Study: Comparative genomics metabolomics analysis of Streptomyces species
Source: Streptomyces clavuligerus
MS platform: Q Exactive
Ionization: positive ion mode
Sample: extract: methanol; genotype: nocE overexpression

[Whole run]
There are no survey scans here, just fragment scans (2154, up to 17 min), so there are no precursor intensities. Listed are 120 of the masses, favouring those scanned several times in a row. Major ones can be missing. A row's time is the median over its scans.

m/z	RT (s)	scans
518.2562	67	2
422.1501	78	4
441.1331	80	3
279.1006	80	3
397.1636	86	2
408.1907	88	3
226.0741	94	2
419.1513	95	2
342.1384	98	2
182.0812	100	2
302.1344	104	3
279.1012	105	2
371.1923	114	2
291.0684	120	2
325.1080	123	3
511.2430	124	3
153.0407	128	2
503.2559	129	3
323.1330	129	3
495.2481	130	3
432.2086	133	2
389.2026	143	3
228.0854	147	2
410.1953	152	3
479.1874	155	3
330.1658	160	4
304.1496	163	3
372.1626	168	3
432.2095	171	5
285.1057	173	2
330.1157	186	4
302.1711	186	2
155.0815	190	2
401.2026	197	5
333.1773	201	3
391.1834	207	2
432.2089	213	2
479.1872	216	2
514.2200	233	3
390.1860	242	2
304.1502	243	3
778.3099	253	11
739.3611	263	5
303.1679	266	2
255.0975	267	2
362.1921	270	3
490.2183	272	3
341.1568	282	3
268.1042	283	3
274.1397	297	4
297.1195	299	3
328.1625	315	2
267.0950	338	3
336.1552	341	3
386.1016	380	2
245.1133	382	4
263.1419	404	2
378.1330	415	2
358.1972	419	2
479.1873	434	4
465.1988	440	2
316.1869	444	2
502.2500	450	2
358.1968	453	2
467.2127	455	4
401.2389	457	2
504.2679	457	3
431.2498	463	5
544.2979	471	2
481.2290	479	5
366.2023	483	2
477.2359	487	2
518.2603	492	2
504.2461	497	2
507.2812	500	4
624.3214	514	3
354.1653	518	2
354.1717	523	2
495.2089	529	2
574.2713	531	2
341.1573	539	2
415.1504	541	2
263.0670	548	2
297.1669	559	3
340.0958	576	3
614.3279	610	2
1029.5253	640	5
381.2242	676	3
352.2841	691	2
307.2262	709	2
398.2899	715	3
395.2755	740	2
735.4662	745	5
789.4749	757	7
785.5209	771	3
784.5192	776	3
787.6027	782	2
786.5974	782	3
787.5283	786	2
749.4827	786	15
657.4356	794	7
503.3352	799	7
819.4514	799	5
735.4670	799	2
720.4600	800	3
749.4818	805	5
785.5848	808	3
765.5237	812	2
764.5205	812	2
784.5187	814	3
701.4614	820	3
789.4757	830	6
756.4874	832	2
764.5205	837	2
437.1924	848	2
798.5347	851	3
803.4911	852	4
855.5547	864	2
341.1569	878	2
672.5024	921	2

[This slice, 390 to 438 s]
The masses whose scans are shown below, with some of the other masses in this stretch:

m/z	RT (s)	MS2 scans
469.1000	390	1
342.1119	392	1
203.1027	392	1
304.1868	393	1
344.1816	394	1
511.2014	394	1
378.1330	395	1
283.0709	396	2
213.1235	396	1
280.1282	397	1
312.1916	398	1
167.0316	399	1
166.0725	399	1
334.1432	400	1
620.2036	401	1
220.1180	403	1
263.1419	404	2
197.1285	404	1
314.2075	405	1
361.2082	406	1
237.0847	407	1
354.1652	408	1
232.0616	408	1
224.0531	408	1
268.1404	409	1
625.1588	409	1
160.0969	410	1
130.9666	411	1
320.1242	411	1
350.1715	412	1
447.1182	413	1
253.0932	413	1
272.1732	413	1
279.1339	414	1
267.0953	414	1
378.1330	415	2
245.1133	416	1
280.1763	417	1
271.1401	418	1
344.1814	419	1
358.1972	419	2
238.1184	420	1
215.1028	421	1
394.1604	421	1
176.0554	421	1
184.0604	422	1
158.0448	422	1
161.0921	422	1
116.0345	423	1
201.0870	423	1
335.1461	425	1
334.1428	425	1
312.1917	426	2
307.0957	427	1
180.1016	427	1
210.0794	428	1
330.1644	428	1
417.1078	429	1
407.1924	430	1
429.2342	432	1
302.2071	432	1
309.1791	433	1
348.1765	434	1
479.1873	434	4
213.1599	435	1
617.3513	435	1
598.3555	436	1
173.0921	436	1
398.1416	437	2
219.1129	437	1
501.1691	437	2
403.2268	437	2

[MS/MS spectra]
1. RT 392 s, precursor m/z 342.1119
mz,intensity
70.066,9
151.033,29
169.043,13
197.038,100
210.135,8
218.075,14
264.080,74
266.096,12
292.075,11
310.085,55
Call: Ion C14H20N3O5S+, likely [M+H]+ of C14H19N3O5S; structure open. Confidence 0.94.
Peak formulas, by exact mass:
70.066: C4H8N+
151.033: C7H7N2S+
169.043: C7H9N2OS+
197.038: C8H9N2O2S+
218.075: C11H12N3S+
264.080: C12H14N3O2S+
266.096: C12H16N3O2S+
292.075: C13H14N3O3S+
310.085: C13H16N3O4S+

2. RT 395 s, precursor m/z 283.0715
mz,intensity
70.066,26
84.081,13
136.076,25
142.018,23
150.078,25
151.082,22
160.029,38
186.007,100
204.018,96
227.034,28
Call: By mass alone: 150.078 C6H8N5+, 84.081 C5H10N+. No formula scored well. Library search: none.

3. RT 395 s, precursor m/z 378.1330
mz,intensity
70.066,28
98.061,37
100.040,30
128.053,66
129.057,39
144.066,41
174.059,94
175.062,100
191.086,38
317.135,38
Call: Best ion formula, uncertain: C14H24N3O7S+. Confidence 0.51.
Peak formulas, by exact mass:
70.066: C4H8N+
98.061: C5H8NO+
100.040: C4H6NO2+
128.053: C6H10NS+
129.057: C9H7N+•
144.066: C6H10NO3+
174.059: C7H12NO2S+
191.086: C7H15N2O2S+
317.135: C13H21N2O7+

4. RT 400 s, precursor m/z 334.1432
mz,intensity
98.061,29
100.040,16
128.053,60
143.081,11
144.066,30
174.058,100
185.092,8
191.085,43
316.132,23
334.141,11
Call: Ion C13H24N3O5S+, likely [M+H]+ of C13H23N3O5S; structure open. Confidence 0.96.
Possible structures for C13H23N3O5S [M+H]+ (probability):
0.18 CC1(C)SC(CNC(=O)CCCC(N)C(=O)O)NC1C(=O)O (in silico)
0.82 other
Peak formulas, by exact mass:
98.061: C5H8NO+
100.040: C4H6NO2+
128.053: C6H10NS+
143.081: C6H11N2O2+
144.066: C6H10NO3+
174.058: C7H12NO2S+
185.092: C8H13N2O3+
191.085: C7H15N2O2S+
334.141: C13H24N3O5S+ precursor

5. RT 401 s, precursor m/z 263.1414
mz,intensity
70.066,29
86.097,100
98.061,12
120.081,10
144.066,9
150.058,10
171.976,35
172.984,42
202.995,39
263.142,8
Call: By mass alone: 144.066 C6H10NO3+, 98.061 C5H8NO+, 86.097 C5H12N+, 70.066 C4H8N+. No formula scored well. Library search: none.

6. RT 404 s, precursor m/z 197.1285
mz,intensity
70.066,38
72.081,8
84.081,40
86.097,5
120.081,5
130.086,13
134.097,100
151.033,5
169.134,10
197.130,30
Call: [M+H]+ of C10H16N2O2; best candidate, uncertain: alpha-Amino-1H-pyrrole-1-hexanoic acid, NC(CCCCn1cccc1)C(=O)O. Confidence 0.65. Class: Carboxylic acids and derivatives.
Possible structures for C10H16N2O2 [M+H]+ (probability):
0.65 alpha-Amino-1H-pyrrole-1-hexanoic acid, NC(CCCCn1cccc1)C(=O)O
0.35 other
Peak formulas, by exact mass:
70.066: C4H8N+
72.081: C4H10N+
84.081: C5H10N+
86.097: C5H12N+
120.081: C8H10N+
130.086: C6H12NO2+
134.097: C9H12N+
169.134: C9H17N2O+
197.130: C10H17N2O2+ precursor

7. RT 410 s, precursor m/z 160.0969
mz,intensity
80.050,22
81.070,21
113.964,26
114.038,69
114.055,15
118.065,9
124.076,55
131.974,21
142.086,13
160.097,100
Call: Ion C7H14NO3+, likely [M+H]+ of C7H13NO3; structure open.

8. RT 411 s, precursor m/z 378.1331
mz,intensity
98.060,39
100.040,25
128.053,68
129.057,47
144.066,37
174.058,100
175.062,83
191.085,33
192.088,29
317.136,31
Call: Best ion formula, uncertain: C14H24N3O7S+. Confidence 0.51.
Peak formulas, by exact mass:
98.060: C5H8NO+
100.040: C4H6NO2+
128.053: C6H10NS+
129.057: C9H7N+•
144.066: C6H10NO3+
174.058: C7H12NO2S+
191.085: C7H15N2O2S+
317.136: C13H21N2O7+

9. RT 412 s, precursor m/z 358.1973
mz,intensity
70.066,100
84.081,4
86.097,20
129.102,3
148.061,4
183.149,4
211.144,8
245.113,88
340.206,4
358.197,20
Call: Tentatively Ile-Pro-Glu, CCC(C)C(N)C(=O)N1CCCC1C(=O)NC(CCC(=O)O)C(=O)O or a related isomer (C16H27N3O6, [M+H]+). Confidence 0.53.
Possible structures for C16H27N3O6 [M+H]+ (probability):
0.13 Ile-Pro-Glu, CCC(C)C(N)C(=O)N1CCCC1C(=O)NC(CCC(=O)O)C(=O)O
0.10 Leu-Pro-Glu, CC(C)CC(N)C(=O)N1CCCC1C(=O)NC(CCC(=O)O)C(=O)O
0.77 other
Peak formulas, by exact mass:
70.066: C4H8N+
86.097: C5H12N+
211.144: C11H19N2O2+
245.113: C10H17N2O5+
358.197: C16H28N3O6+ precursor

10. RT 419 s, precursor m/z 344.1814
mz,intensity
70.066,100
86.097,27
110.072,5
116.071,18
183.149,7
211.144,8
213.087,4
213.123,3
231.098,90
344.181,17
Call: Ion C15H26N3O6+, likely [M+H]+ of C15H25N3O6; structure open. Confidence 0.98.
Possible structures for C15H25N3O6 [M+H]+ (probability):
0.49 Ile-Asp-Pro, CCC(C)C(N)C(=O)NC(CC(=O)O)C(=O)N1CCCC1C(=O)O
0.11 Leu-Asp-Pro, CC(C)CC(N)C(=O)NC(CC(=O)O)C(=O)N1CCCC1C(=O)O
0.40 other
Peak formulas, by exact mass:
70.066: C4H8N+
86.097: C5H12N+
110.072: C5H8N3+
116.071: C5H10NO2+
183.149: C10H19N2O+
211.144: C11H19N2O2+
213.087: C9H13N2O4+
231.098: C9H15N2O5+
344.181: C15H26N3O6+ precursor

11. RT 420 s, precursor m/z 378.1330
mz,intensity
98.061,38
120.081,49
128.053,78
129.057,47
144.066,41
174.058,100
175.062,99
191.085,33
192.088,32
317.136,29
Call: Best ion formula, uncertain: C14H24N3O7S+. Confidence 0.51.
Peak formulas, by exact mass:
98.061: C5H8NO+
120.081: C8H10N+
128.053: C6H10NS+
129.057: C9H7N+•
144.066: C6H10NO3+
174.058: C7H12NO2S+
191.085: C7H15N2O2S+
317.136: C13H21N2O7+

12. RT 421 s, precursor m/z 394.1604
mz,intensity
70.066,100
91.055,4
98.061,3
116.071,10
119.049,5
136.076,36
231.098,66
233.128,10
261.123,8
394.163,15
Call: Formula candidates: C18H24N3O7+, score 0.82. If right, neutral C18H23N3O7, [M+H]+. Assuming C18H24N3O7+: fragments: 261.123 C14H17N2O3+, 233.128 C13H17N2O2+, 231.098 C9H15N2O5+, 136.076 C8H10NO+, 119.049 C8H7O+, 116.071 C5H10NO2+, 91.055 C7H7+, 70.066 C4H8N+. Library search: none.

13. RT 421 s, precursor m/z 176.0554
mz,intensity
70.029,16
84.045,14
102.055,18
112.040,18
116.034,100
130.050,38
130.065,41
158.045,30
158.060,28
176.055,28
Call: Ion C6H10NO5+, likely [M+H]+ of C6H9NO5; structure open. Confidence 0.86.
Possible structures for C6H9NO5 [M+H]+ (probability):
0.29 3-hydroxy-2-(2-oxopropanoylamino)propanoic acid, CC(=O)C(=O)NC(CO)C(=O)O
0.29 2-(2-oxoethylamino)butanedioic acid, O=CCNC(CC(=O)O)C(=O)O
0.42 other
Peak formulas, by exact mass:
70.029: C3H4NO+
84.045: C4H6NO+
102.055: C4H8NO2+
112.040: C5H6NO2+
116.034: C4H6NO3+
130.050: C5H8NO3+
158.045: C6H8NO4+
176.055: C6H10NO5+ precursor

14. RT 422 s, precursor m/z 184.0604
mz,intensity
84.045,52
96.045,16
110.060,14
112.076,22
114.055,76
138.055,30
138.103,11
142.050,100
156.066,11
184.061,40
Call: [M+H-H2O]+ of C8H11NO5; best candidate, uncertain: 1-(2-carboxyethyl)-5-oxopyrrolidine-2-carboxylic acid, O=C(O)CCN1C(=O)CCC1C(=O)O. Confidence 0.51.
Possible structures (probability):
0.51 1-(2-carboxyethyl)-5-oxopyrrolidine-2-carboxylic acid, O=C(O)CCN1C(=O)CCC1C(=O)O as [M+H-H2O]+
0.04 2-(1-carboxyethylamino)pentanedioic acid, CC(NC(CCC(=O)O)C(=O)O)C(=O)O as [M+H-2H2O]+
0.45 other
Peak formulas, by exact mass:
84.045: C4H6NO+
96.045: C5H6NO+
110.060: C6H8NO+
112.076: C6H10NO+
114.055: C5H8NO2+
138.055: C7H8NO2+
142.050: C6H8NO3+
156.066: C7H10NO3+
184.061: C8H10NO4+ precursor

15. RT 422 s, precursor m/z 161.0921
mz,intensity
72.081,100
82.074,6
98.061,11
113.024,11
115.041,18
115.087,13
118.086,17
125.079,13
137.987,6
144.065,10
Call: [M+H]+ of C6H12N2O3; best candidate, uncertain: N-carbamoyl-valine, CC(C)C(NC(N)=O)C(=O)O. A better scan would help confirm this. Confidence 0.56.
Possible structures for C6H12N2O3 [M+H]+ (probability):
0.56 N-carbamoyl-valine, CC(C)C(NC(N)=O)C(=O)O
0.44 other
Peak formulas, by exact mass:
72.081: C4H10N+
98.061: C5H8NO+
115.087: C5H11N2O+
118.086: C5H12NO2+
144.065: C6H10NO3+

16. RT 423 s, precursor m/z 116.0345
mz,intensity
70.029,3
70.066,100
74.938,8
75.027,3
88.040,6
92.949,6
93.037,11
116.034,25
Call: Composition C4H6NO3+; not identified further. May be an in-source fragment. Some main peaks are unassigned, so the spectrum may be mixed.

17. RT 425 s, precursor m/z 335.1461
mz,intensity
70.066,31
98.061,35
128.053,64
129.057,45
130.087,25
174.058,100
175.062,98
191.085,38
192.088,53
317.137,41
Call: Ion C13H24N3O5S+, likely [M+H]+ of C13H23N3O5S; structure open. Confidence 0.87. Class: Carboxylic acids and derivatives. What was isolated is the M+1 isotope of that ion.

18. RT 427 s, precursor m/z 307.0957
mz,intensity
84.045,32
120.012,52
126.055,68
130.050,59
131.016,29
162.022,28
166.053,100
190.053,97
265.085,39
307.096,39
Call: Ion C11H19N2O6S+, likely [M+H]+ of C11H18N2O6S; structure open. Confidence 0.82.
Peak formulas, by exact mass:
84.045: C4H6NO+
120.012: C3H6NO2S+
126.055: C6H8NO2+
130.050: C5H8NO3+
131.016: C5H7O2S+
162.022: C5H8NO3S+
166.053: C5H12NO3S+
190.053: C7H12NO3S+
265.085: C9H17N2O5S+
307.096: C11H19N2O6S+ precursor

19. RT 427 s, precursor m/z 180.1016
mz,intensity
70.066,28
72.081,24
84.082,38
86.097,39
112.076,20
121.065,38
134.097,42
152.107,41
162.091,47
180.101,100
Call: Ion C10H14NO2+, likely [M+H]+ of C10H13NO2; structure open. Confidence 0.72.
Peak formulas, by exact mass:
70.066: C4H8N+
72.081: C4H10N+
84.082: C5H10N+
112.076: C6H10NO+
121.065: C8H9O+
134.097: C9H12N+
152.107: C9H14NO+
162.091: C10H12NO+
180.101: C10H14NO2+ precursor

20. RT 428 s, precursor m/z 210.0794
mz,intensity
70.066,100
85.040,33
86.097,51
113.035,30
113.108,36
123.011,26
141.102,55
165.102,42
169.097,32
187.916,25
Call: Best ion formula, uncertain: C7H16NO4S+. A better scan would help confirm this. Some main peaks are unassigned, so the spectrum may be mixed.

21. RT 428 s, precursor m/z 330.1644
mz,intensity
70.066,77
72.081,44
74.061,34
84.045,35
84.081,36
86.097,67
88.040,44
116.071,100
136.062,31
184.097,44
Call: Best ion formula, uncertain: C14H24N3O6+. Another ion of the same compound would help confirm this. Confidence 0.50.
Peak formulas, by exact mass:
70.066: C4H8N+
72.081: C4H10N+
74.061: C3H8NO+
84.045: C4H6NO+
84.081: C5H10N+
86.097: C5H12N+
88.040: C3H6NO2+
116.071: C5H10NO2+
136.062: C4H10NO4+
184.097: C9H14NO3+

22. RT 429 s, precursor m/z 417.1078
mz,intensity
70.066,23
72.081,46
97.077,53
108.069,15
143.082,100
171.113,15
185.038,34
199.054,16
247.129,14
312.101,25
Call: Tentatively O-Carbamoyl-deacetylcephalosporin C, NC(=O)OCC1=C(C(=O)O)N2C(=O)C(NC(=O)CCCC(N)C(=O)O)C2SC1 or a related isomer (C15H20N4O8S, [M+H]+). Confidence 0.52.
Possible structures for C15H20N4O8S [M+H]+ (probability):
0.42 O-Carbamoyl-deacetylcephalosporin C, NC(=O)OCC1=C(C(=O)O)N2C(=O)C(NC(=O)CCCC(N)C(=O)O)C2SC1
0.58 other
Peak formulas, by exact mass:
70.066: C4H8N+
72.081: C4H10N+
97.077: C5H9N2+
108.069: C6H8N2+•
143.082: C6H11N2O2+
171.113: C8H15N2O2+
185.038: C7H9N2O2S+
199.054: C8H11N2O2S+
312.101: C13H18N3O4S+

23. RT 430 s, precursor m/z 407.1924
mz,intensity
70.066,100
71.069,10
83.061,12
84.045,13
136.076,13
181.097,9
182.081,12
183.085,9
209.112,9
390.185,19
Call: Tentatively Gln-Pro-Tyr, NC(=O)CCC(N)C(=O)N1CCCC1C(=O)NC(Cc1ccc(O)cc1)C(=O)O or a related isomer (C19H26N4O6, [M+H]+). Confidence 0.51.
Possible structures for C19H26N4O6 [M+H]+ (probability):
0.20 Gln-Pro-Tyr, NC(=O)CCC(N)C(=O)N1CCCC1C(=O)NC(Cc1ccc(O)cc1)C(=O)O
0.80 other
Peak formulas, by exact mass:
70.066: C4H8N+
83.061: C4H7N2+
84.045: C4H6NO+
136.076: C8H10NO+
181.097: C9H13N2O2+
182.081: C9H12NO3+

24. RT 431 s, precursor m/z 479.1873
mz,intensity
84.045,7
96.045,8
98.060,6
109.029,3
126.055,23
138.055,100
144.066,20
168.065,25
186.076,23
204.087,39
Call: [M+H-H2O]+ of C19H32N2O13; probably (NAG)(NAM)-None, CC(=O)NC1C(OC2C(CO)OC(O)C(NC(C)=O)C2OC(C)C(=O)O)OC(CO)C(O)C1O or a near isomer. Confidence 0.82.
Possible structures (probability):
0.24 (NAG)(NAM)-None, CC(=O)NC1C(OC2C(CO)OC(O)C(NC(C)=O)C2OC(C)C(=O)O)OC(CO)C(O)C1O as [M+H-H2O]+
0.07 (NAG)(anNAM)-None, CC(=O)NC1C(OC2C3COC(O3)C(NC(C)=O)C2OC(C)C(=O)O)OC(CO)C(O)C1O as [M+H]+
0.07 beta-MurNAc-(1->4)-GlcpNAc, CC(=O)NC1C(O)OC(CO)C(OC2OC(CO)C(O)C(OC(C)C(=O)O)C2NC(C)=O)C1O as [M+H-H2O]+
0.03 CC(=O)NC1C(OC(=O)C(C)OC2C(O)C(CO)OC(O)C2NC(C)=O)OC(CO)C(O)C1O as [M+H-H2O]+
0.59 other
Peak formulas, by exact mass:
84.045: C4H6NO+
96.045: C5H6NO+
98.060: C5H8NO+
126.055: C6H8NO2+
138.055: C7H8NO2+
144.066: C6H10NO3+
168.065: C8H10NO3+
186.076: C8H12NO4+
204.087: C8H14NO5+

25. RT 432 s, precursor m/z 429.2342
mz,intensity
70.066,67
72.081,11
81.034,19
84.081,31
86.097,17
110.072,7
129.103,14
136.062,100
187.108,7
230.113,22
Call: By mass alone: 136.062 C5H6N5+, 129.103 C6H13N2O+, 110.072 C5H8N3+, 86.097 C5H12N+, 84.081 C5H10N+, 81.034 C5H5O+, 72.081 C4H10N+, 70.066 C4H8N+. No formula scored well. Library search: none.

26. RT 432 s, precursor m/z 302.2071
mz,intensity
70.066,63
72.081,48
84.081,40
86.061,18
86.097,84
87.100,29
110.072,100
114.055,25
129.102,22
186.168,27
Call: Ion C14H28N3O4+, likely [M+H]+ of C14H27N3O4; structure open. A better scan would help confirm this. Confidence 0.91.
Peak formulas, by exact mass:
70.066: C4H8N+
72.081: C4H10N+
84.081: C5H10N+
86.061: C4H8NO+
86.097: C5H12N+
110.072: C5H8N3+
114.055: C5H8NO2+
129.102: C6H13N2O+

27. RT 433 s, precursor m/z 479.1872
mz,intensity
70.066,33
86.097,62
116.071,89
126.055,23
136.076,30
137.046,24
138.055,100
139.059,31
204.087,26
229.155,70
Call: Best ion formula, uncertain: C19H31N2O12+. Confidence 0.81.
Peak formulas, by exact mass:
70.066: C4H8N+
86.097: C5H12N+
116.071: C5H10NO2+
126.055: C6H8NO2+
136.076: C8H10NO+
138.055: C7H8NO2+
204.087: C8H14NO5+
229.155: C11H21N2O3+

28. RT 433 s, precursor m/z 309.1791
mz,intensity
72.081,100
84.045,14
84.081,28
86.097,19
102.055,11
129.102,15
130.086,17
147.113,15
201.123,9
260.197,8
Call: Best ion formula, uncertain: C16H25N2O4+. Confidence 0.79.
Peak formulas, by exact mass:
72.081: C4H10N+
84.045: C4H6NO+
84.081: C5H10N+
86.097: C5H12N+
102.055: C4H8NO2+
129.102: C6H13N2O+
130.086: C6H12NO2+
147.113: C6H15N2O2+
201.123: C9H17N2O3+

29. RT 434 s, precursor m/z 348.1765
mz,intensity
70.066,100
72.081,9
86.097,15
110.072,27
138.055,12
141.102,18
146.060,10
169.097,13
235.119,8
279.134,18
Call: Tentatively Thr-Asp-Ile, CCC(C)C(NC(=O)C(CC(=O)O)NC(=O)C(N)C(C)O)C(=O)O or a related isomer (C14H25N3O7, [M+H]+). A better scan would help confirm this. Confidence 0.51.
Possible structures for C14H25N3O7 [M+H]+ (probability):
0.24 Thr-Asp-Ile, CCC(C)C(NC(=O)C(CC(=O)O)NC(=O)C(N)C(C)O)C(=O)O
0.08 Thr-Asp-Leu, CC(C)CC(NC(=O)C(CC(=O)O)NC(=O)C(N)C(C)O)C(=O)O
0.68 other
Peak formulas, by exact mass:
70.066: C4H8N+
72.081: C4H10N+
86.097: C5H12N+
110.072: C5H8N3+
138.055: C7H8NO2+
141.102: C7H13N2O+
146.060: C9H8NO+
169.097: C8H13N2O2+

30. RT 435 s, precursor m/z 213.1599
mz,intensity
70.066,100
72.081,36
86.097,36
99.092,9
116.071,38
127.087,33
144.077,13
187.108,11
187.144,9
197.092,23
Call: Best ion formula, uncertain: C11H21N2O2+. Confidence 0.87. Class: Carboxylic acids and derivatives.
Peak formulas, by exact mass:
70.066: C4H8N+
72.081: C4H10N+
86.097: C5H12N+
99.092: C5H11N2+
116.071: C5H10NO2+
127.087: C6H11N2O+
187.144: C9H19N2O2+

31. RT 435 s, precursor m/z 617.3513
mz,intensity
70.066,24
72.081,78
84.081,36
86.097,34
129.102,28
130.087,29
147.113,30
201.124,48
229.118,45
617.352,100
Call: Best ion formula, uncertain: C27H49N6O10+. Confidence 0.58.
Possible structures for C27H48N6O10 [M+H]+ (probability):
0.04 CC(C)CC(NC(=O)C(CC(N)=O)NC(=O)C(NC(=O)C(N)CCC(=O)O)C(C)C)C(O)CC(C)C(=O)NC(C)C(=O)O
0.04 CCC(C)C(N)C(=O)NC(CCC(=O)O)C(=O)NC(CCC(=O)O)C(=O)NC(C(=O)NC(CCCCN)C(=O)O)C(C)C (in silico)
0.03 CCC(C)C(NC(=O)C(N)CCCCN)C(=O)NC(CC(C)C)C(=O)NC(CCC(=O)O)C(=O)NC(CC(=O)O)C(=O)O
0.89 other
Peak formulas, by exact mass:
70.066: C4H8N+
72.081: C4H10N+
84.081: C5H10N+
86.097: C5H12N+
129.102: C6H13N2O+
130.087: C6H12NO2+
147.113: C6H15N2O2+
201.124: C9H17N2O3+
229.118: C10H17N2O4+
617.352: C27H49N6O10+ precursor

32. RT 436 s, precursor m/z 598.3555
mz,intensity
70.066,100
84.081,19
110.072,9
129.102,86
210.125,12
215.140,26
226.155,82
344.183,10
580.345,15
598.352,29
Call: Ion C27H48N7O8+, likely [M+H]+ of C27H47N7O8; structure open. Confidence 0.80.
Peak formulas, by exact mass:
70.066: C4H8N+
84.081: C5H10N+
110.072: C5H8N3+
129.102: C6H13N2O+
210.125: C10H16N3O2+
215.140: C10H19N2O3+
226.155: C11H20N3O2+
344.183: C15H26N3O6+
580.345: C27H46N7O7+
598.352: C27H48N7O8+ precursor

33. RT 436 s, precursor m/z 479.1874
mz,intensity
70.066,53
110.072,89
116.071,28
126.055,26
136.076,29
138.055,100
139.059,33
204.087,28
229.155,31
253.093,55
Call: Best ion formula, uncertain: C19H31N2O12+. Confidence 0.60.
Peak formulas, by exact mass:
70.066: C4H8N+
116.071: C5H10NO2+
126.055: C6H8NO2+
136.076: C8H10NO+
138.055: C7H8NO2+
204.087: C8H14NO5+
229.155: C11H21N2O3+
253.093: C9H17O8+

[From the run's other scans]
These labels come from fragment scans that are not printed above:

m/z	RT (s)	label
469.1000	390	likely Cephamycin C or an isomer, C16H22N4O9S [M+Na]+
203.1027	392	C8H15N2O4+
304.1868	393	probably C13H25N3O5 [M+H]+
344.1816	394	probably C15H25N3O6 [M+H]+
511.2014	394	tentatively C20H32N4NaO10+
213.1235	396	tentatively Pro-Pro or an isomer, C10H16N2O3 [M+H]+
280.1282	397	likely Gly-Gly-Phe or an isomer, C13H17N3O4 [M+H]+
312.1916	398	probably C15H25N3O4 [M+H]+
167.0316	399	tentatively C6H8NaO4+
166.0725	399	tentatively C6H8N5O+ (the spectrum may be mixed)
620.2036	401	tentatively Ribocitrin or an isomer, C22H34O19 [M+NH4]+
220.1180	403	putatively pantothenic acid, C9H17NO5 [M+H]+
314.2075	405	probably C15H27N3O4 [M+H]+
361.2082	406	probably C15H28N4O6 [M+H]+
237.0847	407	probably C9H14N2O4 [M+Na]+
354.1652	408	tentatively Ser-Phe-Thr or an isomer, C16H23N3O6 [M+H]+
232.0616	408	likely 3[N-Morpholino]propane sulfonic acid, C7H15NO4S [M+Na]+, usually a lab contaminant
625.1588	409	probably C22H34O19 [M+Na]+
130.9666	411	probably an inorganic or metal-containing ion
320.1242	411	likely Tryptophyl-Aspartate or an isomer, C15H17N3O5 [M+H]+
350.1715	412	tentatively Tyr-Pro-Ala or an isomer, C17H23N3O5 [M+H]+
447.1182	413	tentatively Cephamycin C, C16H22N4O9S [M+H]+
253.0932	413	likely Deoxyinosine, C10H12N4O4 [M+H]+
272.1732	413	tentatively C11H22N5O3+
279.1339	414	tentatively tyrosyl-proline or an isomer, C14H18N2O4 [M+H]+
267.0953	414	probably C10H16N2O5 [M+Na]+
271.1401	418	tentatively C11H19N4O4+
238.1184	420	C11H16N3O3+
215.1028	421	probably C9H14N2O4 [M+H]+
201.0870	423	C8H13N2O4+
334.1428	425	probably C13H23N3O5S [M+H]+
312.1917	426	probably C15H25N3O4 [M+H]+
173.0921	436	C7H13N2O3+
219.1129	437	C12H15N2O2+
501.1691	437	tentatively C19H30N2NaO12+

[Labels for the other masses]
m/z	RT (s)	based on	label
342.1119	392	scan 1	probably C14H19N3O5S [M+H]+
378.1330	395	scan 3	tentatively C14H24N3O7S+
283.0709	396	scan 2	not assigned
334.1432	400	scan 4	probably C13H23N3O5S [M+H]+
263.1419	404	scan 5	not assigned
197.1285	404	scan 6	tentatively alpha-Amino-1H-pyrrole-1-hexanoic acid, C10H16N2O2 [M+H]+
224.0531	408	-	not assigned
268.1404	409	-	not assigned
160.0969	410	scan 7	probably C7H13NO3 [M+H]+
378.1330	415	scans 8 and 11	tentatively C14H24N3O7S+
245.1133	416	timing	probably [M+H]+ of the molecule that gives 267.0953 (C10H16N2O5)
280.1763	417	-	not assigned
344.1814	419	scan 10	probably C15H25N3O6 [M+H]+
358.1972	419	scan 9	tentatively Ile-Pro-Glu or an isomer, C16H27N3O6 [M+H]+
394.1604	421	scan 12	not assigned
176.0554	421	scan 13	probably C6H9NO5 [M+H]+
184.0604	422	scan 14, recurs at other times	tentatively 1-(2-carboxyethyl)-5-oxopyrrolidine-2-carboxylic acid, C8H11NO5 [M+H-H2O]+ (perhaps background, or a peak's tail)
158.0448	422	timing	probably [M+H-H2O]+ of the molecule that gives 176.0554 (C6H9NO5)
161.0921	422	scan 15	tentatively N-carbamoyl-valine, C6H12N2O3 [M+H]+
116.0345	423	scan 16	probably C4H6NO3+ (the spectrum may be mixed)
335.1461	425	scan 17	perhaps an isotope peak of C13H24N3O5S+
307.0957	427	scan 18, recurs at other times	probably C11H18N2O6S [M+H]+ (perhaps background, or a peak's tail)
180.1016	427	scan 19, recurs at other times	probably C10H13NO2 [M+H]+ (perhaps background, or a peak's tail)
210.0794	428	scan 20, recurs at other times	tentatively C7H16NO4S+ (the spectrum may be mixed) (perhaps background, or a peak's tail)
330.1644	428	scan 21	tentatively C14H24N3O6+
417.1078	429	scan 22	tentatively O-Carbamoyl-deacetylcephalosporin C or an isomer, C15H20N4O8S [M+H]+
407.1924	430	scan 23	tentatively Gln-Pro-Tyr or an isomer, C19H26N4O6 [M+H]+
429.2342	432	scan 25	not assigned
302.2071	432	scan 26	probably C14H27N3O4 [M+H]+
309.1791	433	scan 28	tentatively C16H25N2O4+
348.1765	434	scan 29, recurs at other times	tentatively Thr-Asp-Ile or an isomer, C14H25N3O7 [M+H]+ (perhaps background, or a peak's tail)
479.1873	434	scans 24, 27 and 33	likely (NAG)(NAM)-None or an isomer, C19H32N2O13 [M+H-H2O]+
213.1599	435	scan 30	tentatively C11H21N2O2+
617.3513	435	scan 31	tentatively C27H49N6O10+
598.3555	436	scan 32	probably C27H47N7O8 [M+H]+
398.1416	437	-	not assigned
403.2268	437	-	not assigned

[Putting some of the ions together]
- At 414 s, 2 masses probably come from one molecule, C10H16N2O5: 267.0953 [M+Na]+ and 245.1133 [M+H]+.
- At 421 s, 2 masses probably come from one molecule, C6H9NO5: 176.0554 [M+H]+ and 158.0448 [M+H-H2O]+.